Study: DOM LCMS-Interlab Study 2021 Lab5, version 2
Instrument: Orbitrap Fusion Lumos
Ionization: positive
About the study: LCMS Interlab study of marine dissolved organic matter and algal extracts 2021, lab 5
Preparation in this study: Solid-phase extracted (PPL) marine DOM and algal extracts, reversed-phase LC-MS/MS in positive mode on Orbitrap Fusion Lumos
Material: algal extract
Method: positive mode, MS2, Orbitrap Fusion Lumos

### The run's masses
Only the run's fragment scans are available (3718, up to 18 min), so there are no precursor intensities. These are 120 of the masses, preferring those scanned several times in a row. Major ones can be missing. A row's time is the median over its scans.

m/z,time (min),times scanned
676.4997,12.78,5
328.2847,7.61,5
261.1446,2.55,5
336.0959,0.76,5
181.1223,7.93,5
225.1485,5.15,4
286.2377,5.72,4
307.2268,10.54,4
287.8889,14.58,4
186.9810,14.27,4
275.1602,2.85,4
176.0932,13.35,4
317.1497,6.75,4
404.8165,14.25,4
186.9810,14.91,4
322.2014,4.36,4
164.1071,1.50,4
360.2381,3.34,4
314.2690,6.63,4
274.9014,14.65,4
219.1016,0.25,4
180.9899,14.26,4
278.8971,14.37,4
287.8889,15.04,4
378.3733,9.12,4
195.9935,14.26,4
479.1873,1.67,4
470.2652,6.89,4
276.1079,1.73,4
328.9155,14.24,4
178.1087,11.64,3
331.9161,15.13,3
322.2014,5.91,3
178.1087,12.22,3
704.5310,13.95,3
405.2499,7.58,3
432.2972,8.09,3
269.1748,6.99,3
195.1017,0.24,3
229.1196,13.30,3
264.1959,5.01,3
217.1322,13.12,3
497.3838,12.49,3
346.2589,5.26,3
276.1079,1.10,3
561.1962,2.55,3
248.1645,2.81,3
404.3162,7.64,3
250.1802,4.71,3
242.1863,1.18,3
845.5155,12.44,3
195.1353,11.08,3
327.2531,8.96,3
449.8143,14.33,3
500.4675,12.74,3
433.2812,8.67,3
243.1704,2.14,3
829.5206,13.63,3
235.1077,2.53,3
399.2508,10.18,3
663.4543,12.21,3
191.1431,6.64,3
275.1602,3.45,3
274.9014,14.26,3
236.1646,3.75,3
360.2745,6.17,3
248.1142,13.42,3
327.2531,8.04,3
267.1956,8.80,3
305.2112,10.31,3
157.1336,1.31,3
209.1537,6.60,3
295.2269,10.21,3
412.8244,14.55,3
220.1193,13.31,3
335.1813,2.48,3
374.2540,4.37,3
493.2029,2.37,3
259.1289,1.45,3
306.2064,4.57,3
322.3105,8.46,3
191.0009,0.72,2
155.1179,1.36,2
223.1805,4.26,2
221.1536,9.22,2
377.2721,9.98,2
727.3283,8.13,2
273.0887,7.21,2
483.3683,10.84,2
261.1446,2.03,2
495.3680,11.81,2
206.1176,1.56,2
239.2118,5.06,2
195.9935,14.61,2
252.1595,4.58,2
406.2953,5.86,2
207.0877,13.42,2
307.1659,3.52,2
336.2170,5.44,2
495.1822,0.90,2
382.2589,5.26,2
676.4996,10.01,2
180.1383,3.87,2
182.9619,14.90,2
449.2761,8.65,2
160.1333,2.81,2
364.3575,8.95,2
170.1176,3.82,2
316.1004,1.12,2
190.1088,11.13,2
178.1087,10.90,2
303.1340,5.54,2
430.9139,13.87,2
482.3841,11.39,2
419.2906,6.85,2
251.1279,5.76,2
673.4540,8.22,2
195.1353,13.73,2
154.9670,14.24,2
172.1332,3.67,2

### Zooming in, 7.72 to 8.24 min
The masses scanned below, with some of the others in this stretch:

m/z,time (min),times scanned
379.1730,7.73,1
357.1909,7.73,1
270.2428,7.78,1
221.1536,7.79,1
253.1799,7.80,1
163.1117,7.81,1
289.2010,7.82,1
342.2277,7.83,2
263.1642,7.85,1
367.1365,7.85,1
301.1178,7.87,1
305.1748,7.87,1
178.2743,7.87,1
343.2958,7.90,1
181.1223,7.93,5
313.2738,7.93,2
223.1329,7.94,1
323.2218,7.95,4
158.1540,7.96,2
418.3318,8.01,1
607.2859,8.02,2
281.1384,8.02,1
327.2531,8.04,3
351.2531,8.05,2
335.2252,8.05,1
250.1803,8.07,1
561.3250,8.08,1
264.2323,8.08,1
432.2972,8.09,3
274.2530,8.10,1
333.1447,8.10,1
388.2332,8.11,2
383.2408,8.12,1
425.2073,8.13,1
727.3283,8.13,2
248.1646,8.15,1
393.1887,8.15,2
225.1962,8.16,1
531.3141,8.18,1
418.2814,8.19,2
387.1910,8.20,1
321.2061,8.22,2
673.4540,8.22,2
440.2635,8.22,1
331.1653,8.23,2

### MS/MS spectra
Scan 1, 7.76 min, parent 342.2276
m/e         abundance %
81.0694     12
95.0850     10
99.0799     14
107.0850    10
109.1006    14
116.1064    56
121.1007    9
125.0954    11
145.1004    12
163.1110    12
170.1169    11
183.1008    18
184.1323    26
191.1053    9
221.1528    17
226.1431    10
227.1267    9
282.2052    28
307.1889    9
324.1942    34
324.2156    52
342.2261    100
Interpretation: Ion formula probably C18H32NO5+. Estimated probability 0.89.
Annotated peaks: 81.0694 C6H9+; 95.0850 C7H11+; 99.0799 C6H11O+; 107.0850 C8H11+; 109.1006 C8H13+; 116.1064 C6H14NO+; 121.1007 C9H13+; 125.0954 C8H13O+; 145.1004 C11H13+; 163.1110 C11H15O+; 170.1169 C9H16NO2+; 183.1008 C10H15O3+; 184.1323 C10H18NO2+; 221.1528 C14H21O2+; 226.1431 C12H20NO3+; 227.1267 C12H19O4+; 282.2052 C16H28NO3+ loss of C2H4O2; 307.1889 C18H27O4+ loss of H2O + NH3; 324.2156 C18H30NO4+ loss of H2O; 342.2261 C18H32NO5+ (precursor)

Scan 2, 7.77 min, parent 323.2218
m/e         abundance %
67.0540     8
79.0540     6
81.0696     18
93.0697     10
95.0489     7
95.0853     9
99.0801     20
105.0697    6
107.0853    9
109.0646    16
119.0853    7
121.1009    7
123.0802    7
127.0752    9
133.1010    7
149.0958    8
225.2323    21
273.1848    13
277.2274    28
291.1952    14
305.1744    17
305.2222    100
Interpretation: Likely formula C19H30O4 ([M+H]+, ion C19H31O4+).

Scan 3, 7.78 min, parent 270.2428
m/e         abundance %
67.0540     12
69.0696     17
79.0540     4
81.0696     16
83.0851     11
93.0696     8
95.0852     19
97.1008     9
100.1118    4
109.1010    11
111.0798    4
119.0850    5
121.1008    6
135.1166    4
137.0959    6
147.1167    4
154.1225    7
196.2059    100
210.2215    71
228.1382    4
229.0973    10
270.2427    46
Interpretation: Likely formula C16H31NO2 ([M+H]+, ion C16H32NO2+). Estimated probability 0.92.
Annotated peaks: 67.0540 C5H7+; 69.0696 C5H9+; 81.0696 C6H9+; 83.0851 C6H11+; 93.0696 C7H9+; 95.0852 C7H11+; 97.1008 C7H13+; 100.1118 C6H14N+; 109.1010 C8H13+; 111.0798 C7H11O+; 119.0850 C9H11+; 121.1008 C9H13+; 135.1166 C10H15+; 137.0959 C9H13O+; 147.1167 C11H15+; 154.1225 C9H16NO+; 196.2059 C13H26N+ loss of C3H6O2; 210.2215 C14H28N+ loss of C2H4O2; 270.2427 C16H32NO2+ (precursor)

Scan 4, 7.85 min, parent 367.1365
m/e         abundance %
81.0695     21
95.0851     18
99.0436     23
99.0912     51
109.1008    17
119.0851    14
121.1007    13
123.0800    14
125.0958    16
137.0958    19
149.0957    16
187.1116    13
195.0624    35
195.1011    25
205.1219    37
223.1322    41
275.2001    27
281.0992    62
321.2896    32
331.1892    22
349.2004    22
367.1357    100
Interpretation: The ion is C16H24NaO8+. Estimated probability 0.97.
Annotated peaks: 81.0695 C6H9+; 95.0851 C7H11+; 99.0436 C5H7O2+; 109.1008 C8H13+; 119.0851 C9H11+; 121.1007 C9H13+; 123.0800 C8H11O+; 125.0958 C8H13O+; 137.0958 C9H13O+; 149.0957 C10H13O+; 187.1116 C13H15O+; 195.0624 C8H12NaO4+; 195.1011 C11H15O3+; 205.1219 C13H17O2+; 223.1322 C13H19O3+; 281.0992 C12H18NaO6+ loss of C4H6O2; 367.1357 C16H24NaO8+ (precursor)

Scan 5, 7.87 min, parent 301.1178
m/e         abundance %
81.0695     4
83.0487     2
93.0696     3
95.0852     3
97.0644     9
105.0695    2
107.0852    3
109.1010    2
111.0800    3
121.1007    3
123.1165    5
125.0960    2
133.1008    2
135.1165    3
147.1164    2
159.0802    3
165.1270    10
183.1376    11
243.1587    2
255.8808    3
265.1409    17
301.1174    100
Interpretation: Likely formula C13H23ClO4 ([M+Na]+, ion C13H23ClNaO4+). Estimated probability 0.90.
Annotated peaks: 81.0695 C6H9+; 83.0487 C5H7O+; 93.0696 C7H9+; 95.0852 C7H11+; 97.0644 C6H9O+; 105.0695 C8H9+; 107.0852 C8H11+; 109.1010 C8H13+; 111.0800 C7H11O+; 121.1007 C9H13+; 123.1165 C9H15+; 125.0960 C8H13O+; 133.1008 C10H13+; 135.1165 C10H15+; 147.1164 C11H15+; 165.1270 C11H17O+; 183.1376 C11H19O2+; 243.1587 C13H23O4+ loss of ClNa; 265.1409 C13H22NaO4+ loss of HCl; 301.1174 C13H23ClNaO4+ (precursor)

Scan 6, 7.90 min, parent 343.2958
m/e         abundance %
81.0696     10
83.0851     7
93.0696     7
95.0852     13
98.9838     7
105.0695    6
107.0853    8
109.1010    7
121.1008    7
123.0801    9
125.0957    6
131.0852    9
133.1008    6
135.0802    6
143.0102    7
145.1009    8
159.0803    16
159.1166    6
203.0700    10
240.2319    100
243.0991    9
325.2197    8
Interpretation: The ion is C19H39N2O3+. Estimated probability 1.00.
Annotated peaks: 81.0696 C6H9+; 83.0851 C6H11+; 93.0696 C7H9+; 95.0852 C7H11+; 105.0695 C8H9+; 107.0853 C8H11+; 109.1010 C8H13+; 121.1008 C9H13+; 123.0801 C8H11O+; 125.0957 C8H13O+; 131.0852 C10H11+; 133.1008 C10H13+; 135.0802 C9H11O+; 145.1009 C11H13+; 159.0803 C11H11O+; 159.1166 C12H15+; 240.2319 C15H30NO+

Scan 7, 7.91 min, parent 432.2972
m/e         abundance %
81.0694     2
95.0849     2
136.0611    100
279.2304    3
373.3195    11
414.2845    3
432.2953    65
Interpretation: Likely formula C23H37N5O3 ([M+H]+, ion C23H38N5O3+). Estimated probability 0.86.
Ranked candidates for C23H37N5O3 [M+H]+: 0.14 O=C(O)CCCCCCCCCCCCCCCCC(=O)Nc1ncnc2nc[nH]c12 (in silico); 0.11 10-(6-aminopurin-9-yl)-8-oxooctadecanoic acid, CCCCCCCCC(CC(=O)CCCCCCC(=O)O)n1cnc2c(N)ncnc21; 0.07 9-(6-aminopurin-9-yl)-8-oxooctadecanoic acid, CCCCCCCCCC(C(=O)CCCCCCC(=O)O)n1cnc2c(N)ncnc21; 0.68 not listed
Annotated peaks: 136.0611 C5H6N5+; 432.2953 C23H38N5O3+ (precursor)

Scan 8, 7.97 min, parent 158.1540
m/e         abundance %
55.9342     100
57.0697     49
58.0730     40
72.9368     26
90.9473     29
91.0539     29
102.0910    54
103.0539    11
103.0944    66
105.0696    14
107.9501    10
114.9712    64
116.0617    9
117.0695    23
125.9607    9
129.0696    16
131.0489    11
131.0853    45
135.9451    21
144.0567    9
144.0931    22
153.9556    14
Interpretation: Ion formula probably C9H20NO+. Much of the strong signal is not assigned to this ion.

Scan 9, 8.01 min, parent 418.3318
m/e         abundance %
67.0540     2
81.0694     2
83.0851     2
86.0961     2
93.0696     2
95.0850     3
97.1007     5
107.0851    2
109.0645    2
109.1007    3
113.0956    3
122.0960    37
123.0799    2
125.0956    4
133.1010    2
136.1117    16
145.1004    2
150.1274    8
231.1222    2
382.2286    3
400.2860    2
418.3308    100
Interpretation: The ion is C26H44NO3+. Estimated probability 0.99.
Annotated peaks: 67.0540 C5H7+; 81.0694 C6H9+; 83.0851 C6H11+; 86.0961 C5H12N+; 93.0696 C7H9+; 95.0850 C7H11+; 97.1007 C7H13+; 107.0851 C8H11+; 109.0645 C7H9O+; 109.1007 C8H13+; 113.0956 C7H13O+; 122.0960 C8H12N+; 123.0799 C8H11O+; 125.0956 C8H13O+; 133.1010 C10H13+; 136.1117 C9H14N+; 145.1004 C11H13+; 150.1274 C10H16N+; 418.3308 C26H44NO3+ (precursor)

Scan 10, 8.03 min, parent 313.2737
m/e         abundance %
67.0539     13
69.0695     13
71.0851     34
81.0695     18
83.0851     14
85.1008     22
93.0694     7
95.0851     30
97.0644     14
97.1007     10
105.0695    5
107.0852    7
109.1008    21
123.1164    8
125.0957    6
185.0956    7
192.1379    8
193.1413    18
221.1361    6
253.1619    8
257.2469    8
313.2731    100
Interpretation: A weak lead: MG 16:0, C19H38O4, [M+H-H2O]+. Estimated probability 0.51.
Annotated peaks: 67.0539 C5H7+; 69.0695 C5H9+; 71.0851 C5H11+; 81.0695 C6H9+; 83.0851 C6H11+; 85.1008 C6H13+; 93.0694 C7H9+; 95.0851 C7H11+; 97.0644 C6H9O+; 97.1007 C7H13+; 105.0695 C8H9+; 107.0852 C8H11+; 109.1008 C8H13+; 123.1164 C9H15+; 125.0957 C8H13O+; 257.2469 C16H33O2+ loss of C3H4O; 313.2731 C19H37O3+ (precursor)

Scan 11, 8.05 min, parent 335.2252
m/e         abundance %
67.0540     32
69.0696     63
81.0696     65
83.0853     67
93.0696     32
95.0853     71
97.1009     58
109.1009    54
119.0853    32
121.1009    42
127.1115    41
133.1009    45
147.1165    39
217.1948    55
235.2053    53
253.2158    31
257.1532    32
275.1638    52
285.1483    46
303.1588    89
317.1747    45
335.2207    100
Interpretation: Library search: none. No formula scored well. Fragments with one fitting formula: 147.1165 C11H15+, 133.1009 C10H13+, 127.1115 C8H15O+, 121.1009 C9H13+, 119.0853 C9H11+, 109.1009 C8H13+, 97.1009 C7H13+, 95.0853 C7H11+, 93.0696 C7H9+, 83.0853 C6H11+, 81.0696 C6H9+, 69.0696 C5H9+, 67.0540 C5H7+.

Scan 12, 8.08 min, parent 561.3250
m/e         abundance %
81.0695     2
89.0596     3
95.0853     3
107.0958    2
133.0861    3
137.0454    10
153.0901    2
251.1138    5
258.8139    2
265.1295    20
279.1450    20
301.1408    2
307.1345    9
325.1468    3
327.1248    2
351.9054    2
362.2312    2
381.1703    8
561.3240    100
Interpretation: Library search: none. No formula scored well. Fragments with one fitting formula: 137.0454 C5H5N4O+, 133.0861 C6H13O3+, 95.0853 C7H11+, 89.0596 C4H9O2+, 81.0695 C6H9+. Often a marker: 89.0596 (polyethylene glycol unit); isomers are possible.

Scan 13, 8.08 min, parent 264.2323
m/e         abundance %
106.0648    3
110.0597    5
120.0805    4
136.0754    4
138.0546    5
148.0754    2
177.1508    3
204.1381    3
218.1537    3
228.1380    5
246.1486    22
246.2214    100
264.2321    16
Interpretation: Likely formula C17H29NO ([M+H]+, ion C17H30NO+). Estimated probability 0.94.
Ranked candidates for C17H29NO [M+H]+: 0.24 2-(nonylamino)-1-phenylethanol, CCCCCCCCCNCC(O)c1ccccc1; 0.06 2-(nonan-2-ylamino)-1-phenylethanol, CCCCCCCC(C)NCC(O)c1ccccc1; 0.70 not listed
Annotated peaks: 110.0597 C6H8NO+; 120.0805 C8H10N+; 246.2214 C17H28N+ loss of H2O; 264.2321 C17H30NO+ (precursor)

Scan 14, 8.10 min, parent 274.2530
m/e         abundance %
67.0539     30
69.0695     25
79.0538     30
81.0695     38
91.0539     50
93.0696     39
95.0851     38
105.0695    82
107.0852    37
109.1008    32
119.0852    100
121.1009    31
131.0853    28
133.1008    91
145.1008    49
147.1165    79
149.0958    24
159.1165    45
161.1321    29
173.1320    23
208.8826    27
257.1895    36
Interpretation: The ion is C19H32N+. Estimated probability 0.97.
Annotated peaks: 67.0539 C5H7+; 69.0695 C5H9+; 79.0538 C6H7+; 81.0695 C6H9+; 91.0539 C7H7+; 93.0696 C7H9+; 95.0851 C7H11+; 105.0695 C8H9+; 107.0852 C8H11+; 109.1008 C8H13+; 119.0852 C9H11+; 121.1009 C9H13+; 131.0853 C10H11+; 133.1008 C10H13+; 145.1008 C11H13+; 147.1165 C11H15+; 159.1165 C12H15+; 161.1321 C12H17+; 173.1320 C13H17+

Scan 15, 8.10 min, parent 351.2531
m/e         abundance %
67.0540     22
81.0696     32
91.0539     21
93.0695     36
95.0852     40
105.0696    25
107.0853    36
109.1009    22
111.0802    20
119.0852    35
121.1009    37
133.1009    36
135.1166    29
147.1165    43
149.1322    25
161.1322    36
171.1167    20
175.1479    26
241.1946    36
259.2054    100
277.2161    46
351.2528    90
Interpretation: A weak lead: MG 18:3;O, C21H36O5, [M+H-H2O]+. Estimated probability 0.63.
Annotated peaks: 67.0540 C5H7+; 81.0696 C6H9+; 91.0539 C7H7+; 93.0695 C7H9+; 95.0852 C7H11+; 105.0696 C8H9+; 107.0853 C8H11+; 109.1009 C8H13+; 111.0802 C7H11O+; 119.0852 C9H11+; 121.1009 C9H13+; 133.1009 C10H13+; 135.1166 C10H15+; 147.1165 C11H15+; 149.1322 C11H17+; 161.1322 C12H17+; 171.1167 C13H15+; 175.1479 C13H19+; 241.1946 C18H25+; 259.2054 C18H27O+ loss of C3H8O3; 277.2161 C18H29O2+ loss of C3H6O2; 351.2528 C21H35O4+ (precursor)

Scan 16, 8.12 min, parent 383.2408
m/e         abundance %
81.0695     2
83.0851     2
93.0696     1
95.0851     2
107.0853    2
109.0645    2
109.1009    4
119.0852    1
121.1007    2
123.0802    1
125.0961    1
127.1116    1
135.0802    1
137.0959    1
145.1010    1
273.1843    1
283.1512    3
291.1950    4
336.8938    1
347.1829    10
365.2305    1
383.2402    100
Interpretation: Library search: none. No formula scored well. Losses from the precursor: H2O to 365.2305. Fragments with one fitting formula: 145.1010 C11H13+, 137.0959 C9H13O+, 135.0802 C9H11O+, 127.1116 C8H15O+, 125.0961 C8H13O+, 123.0802 C8H11O+, 121.1007 C9H13+, 119.0852 C9H11+, 109.1009 C8H13+, 109.0645 C7H9O+, 107.0853 C8H11+, 95.0851 C7H11+, 93.0696 C7H9+, 83.0851 C6H11+, 81.0695 C6H9+.

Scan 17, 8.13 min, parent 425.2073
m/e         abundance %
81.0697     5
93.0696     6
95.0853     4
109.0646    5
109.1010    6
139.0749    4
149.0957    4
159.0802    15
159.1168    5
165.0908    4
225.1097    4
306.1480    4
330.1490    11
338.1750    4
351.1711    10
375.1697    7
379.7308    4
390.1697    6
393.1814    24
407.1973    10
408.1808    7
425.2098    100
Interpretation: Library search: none. No formula scored well. Losses from the precursor: NH3 to 408.1808, H2O + NH3 to 390.1697. Fragments with one fitting formula: 165.0908 C10H13O2+, 159.1168 C12H15+, 149.0957 C10H13O+, 139.0749 C8H11O2+, 109.1010 C8H13+, 109.0646 C7H9O+, 95.0853 C7H11+, 93.0696 C7H9+, 81.0697 C6H9+.

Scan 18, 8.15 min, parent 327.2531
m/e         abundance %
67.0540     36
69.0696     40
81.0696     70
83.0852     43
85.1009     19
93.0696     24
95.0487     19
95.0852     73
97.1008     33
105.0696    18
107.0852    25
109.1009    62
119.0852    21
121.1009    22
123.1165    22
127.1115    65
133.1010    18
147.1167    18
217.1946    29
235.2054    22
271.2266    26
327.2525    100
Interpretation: A weak lead: MG 16:1;O, C19H36O5, [M+H-H2O]+. Estimated probability 0.52.
Annotated peaks: 67.0540 C5H7+; 69.0696 C5H9+; 81.0696 C6H9+; 83.0852 C6H11+; 85.1009 C6H13+; 93.0696 C7H9+; 95.0487 C6H7O+; 95.0852 C7H11+; 97.1008 C7H13+; 105.0696 C8H9+; 107.0852 C8H11+; 109.1009 C8H13+; 119.0852 C9H11+; 121.1009 C9H13+; 123.1165 C9H15+; 127.1115 C8H15O+; 133.1010 C10H13+; 147.1167 C11H15+; 217.1946 C16H25+; 235.2054 C16H27O+ loss of C3H8O3; 271.2266 C16H31O3+ loss of C3H4O; 327.2525 C19H35O4+ (precursor)

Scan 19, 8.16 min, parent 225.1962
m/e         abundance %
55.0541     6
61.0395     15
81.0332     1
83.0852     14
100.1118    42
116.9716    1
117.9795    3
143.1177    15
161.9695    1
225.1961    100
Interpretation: [M+H]+ of Dicyclohexylurea (C13H24N2O); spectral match. O=C(NC1CCCCC1)NC1CCCCC1. Compound class: Organic carbonic acids and derivatives.
Annotated peaks: 55.0541 C4H7+; 83.0852 C6H11+ from *C1CCCCC1; 100.1118 C6H14N+ from *NC1CCCCC1; 143.1177 C7H15N2O+ from *NC(=O)NC1CCCCC1; 225.1961 C13H25N2O+ (precursor)

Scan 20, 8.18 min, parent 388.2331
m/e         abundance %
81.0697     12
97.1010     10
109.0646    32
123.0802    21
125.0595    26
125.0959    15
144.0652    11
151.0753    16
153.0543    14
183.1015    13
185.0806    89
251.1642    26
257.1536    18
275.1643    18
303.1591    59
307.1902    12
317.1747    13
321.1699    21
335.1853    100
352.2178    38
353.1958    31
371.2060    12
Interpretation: The ion is C19H34NO7+. Estimated probability 0.99.
Annotated peaks: 81.0697 C6H9+; 97.1010 C7H13+; 109.0646 C7H9O+; 123.0802 C8H11O+; 125.0595 C7H9O2+; 125.0959 C8H13O+; 151.0753 C9H11O2+; 153.0543 C8H9O3+; 183.1015 C10H15O3+; 185.0806 C9H13O4+; 251.1642 C15H23O3+; 257.1536 C17H21O2+; 275.1643 C17H23O3+; 303.1591 C18H23O4+; 307.1902 C18H27O4+; 317.1747 C19H25O4+; 335.1853 C19H27O5+ loss of 2 H2O + NH3; 353.1958 C19H29O6+ loss of H2O + NH3; 371.2060 C19H31O7+ loss of NH3

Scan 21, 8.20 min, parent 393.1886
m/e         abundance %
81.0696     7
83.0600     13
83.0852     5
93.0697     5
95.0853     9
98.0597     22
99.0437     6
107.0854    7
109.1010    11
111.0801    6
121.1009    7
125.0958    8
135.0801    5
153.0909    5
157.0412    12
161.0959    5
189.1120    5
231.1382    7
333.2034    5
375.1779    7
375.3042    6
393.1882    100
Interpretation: Likely formula C19H30O7 ([M+Na]+, ion C19H30NaO7+). This ion alone may not settle the call. Estimated probability 0.91.
Annotated peaks: 81.0696 C6H9+; 83.0852 C6H11+; 93.0697 C7H9+; 95.0853 C7H11+; 99.0437 C5H7O2+; 107.0854 C8H11+; 109.1010 C8H13+; 111.0801 C7H11O+; 121.1009 C9H13+; 125.0958 C8H13O+; 135.0801 C9H11O+; 153.0909 C9H13O2+; 161.0959 C11H13O+; 189.1120 C9H17O4+; 231.1382 C15H19O2+; 375.1779 C19H28NaO6+ loss of H2O; 393.1882 C19H30NaO7+ (precursor)

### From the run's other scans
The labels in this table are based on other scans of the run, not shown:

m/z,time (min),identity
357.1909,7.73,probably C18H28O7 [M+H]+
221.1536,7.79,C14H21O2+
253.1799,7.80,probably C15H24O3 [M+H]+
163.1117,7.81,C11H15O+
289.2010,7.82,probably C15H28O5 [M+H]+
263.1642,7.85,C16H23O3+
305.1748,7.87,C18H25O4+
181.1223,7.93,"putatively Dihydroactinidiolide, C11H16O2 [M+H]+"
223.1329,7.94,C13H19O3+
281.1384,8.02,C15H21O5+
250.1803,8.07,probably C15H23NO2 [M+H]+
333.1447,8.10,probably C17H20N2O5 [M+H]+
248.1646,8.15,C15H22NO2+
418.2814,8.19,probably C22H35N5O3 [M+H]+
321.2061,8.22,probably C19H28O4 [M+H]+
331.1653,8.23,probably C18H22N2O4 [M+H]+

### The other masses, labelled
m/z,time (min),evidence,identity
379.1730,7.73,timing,probably [M+Na]+ of the molecule that gives 357.1909 (C18H28O7)
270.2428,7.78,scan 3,probably C16H31NO2 [M+H]+
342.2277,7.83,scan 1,tentatively C18H32NO5+
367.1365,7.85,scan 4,C16H24NaO8+
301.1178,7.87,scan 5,probably C13H23ClO4 [M+Na]+
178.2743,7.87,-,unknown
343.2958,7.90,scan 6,C19H39N2O3+
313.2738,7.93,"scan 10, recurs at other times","tentatively MG 16:0, C19H38O4 [M+H-H2O]+ (perhaps background, or a peak's tail)"
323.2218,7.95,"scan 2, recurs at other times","probably C19H30O4 [M+H]+ (perhaps background, or a peak's tail)"
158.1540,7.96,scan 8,tentatively C9H20NO+ (the spectrum may be mixed)
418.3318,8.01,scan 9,C26H44NO3+
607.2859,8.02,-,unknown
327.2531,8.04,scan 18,"tentatively MG 16:1;O, C19H36O5 [M+H-H2O]+"
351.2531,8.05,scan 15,"tentatively MG 18:3;O, C21H36O5 [M+H-H2O]+"
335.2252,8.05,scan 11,unknown
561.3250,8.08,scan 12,unknown
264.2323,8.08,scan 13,probably C17H29NO [M+H]+
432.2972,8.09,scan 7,probably C23H37N5O3 [M+H]+
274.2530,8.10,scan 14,C19H32N+
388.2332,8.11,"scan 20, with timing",probably [M+NH4]+ of the molecule that gives 393.1887 (C19H30O7)
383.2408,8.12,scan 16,unknown
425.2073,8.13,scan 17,unknown
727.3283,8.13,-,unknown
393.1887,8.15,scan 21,probably C19H30O7 [M+Na]+
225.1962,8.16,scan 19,"putatively Dicyclohexylurea, C13H24N2O [M+H]+, usually a lab contaminant"
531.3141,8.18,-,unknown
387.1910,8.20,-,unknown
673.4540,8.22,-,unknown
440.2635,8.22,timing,probably [M+Na]+ of the molecule that gives 418.2814 (C22H35N5O3)

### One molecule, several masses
- At 7.73 min, 2 masses probably come from one molecule, C18H28O7: 357.1909 [M+H]+ and 379.1730 [M+Na]+.
- At 8.15 min, 2 masses probably come from one molecule, C19H30O7: 393.1887 [M+Na]+ and 388.2332 [M+NH4]+.
- At 8.19 min, 2 masses probably come from one molecule, C22H35N5O3: 418.2814 [M+H]+ and 440.2635 [M+Na]+.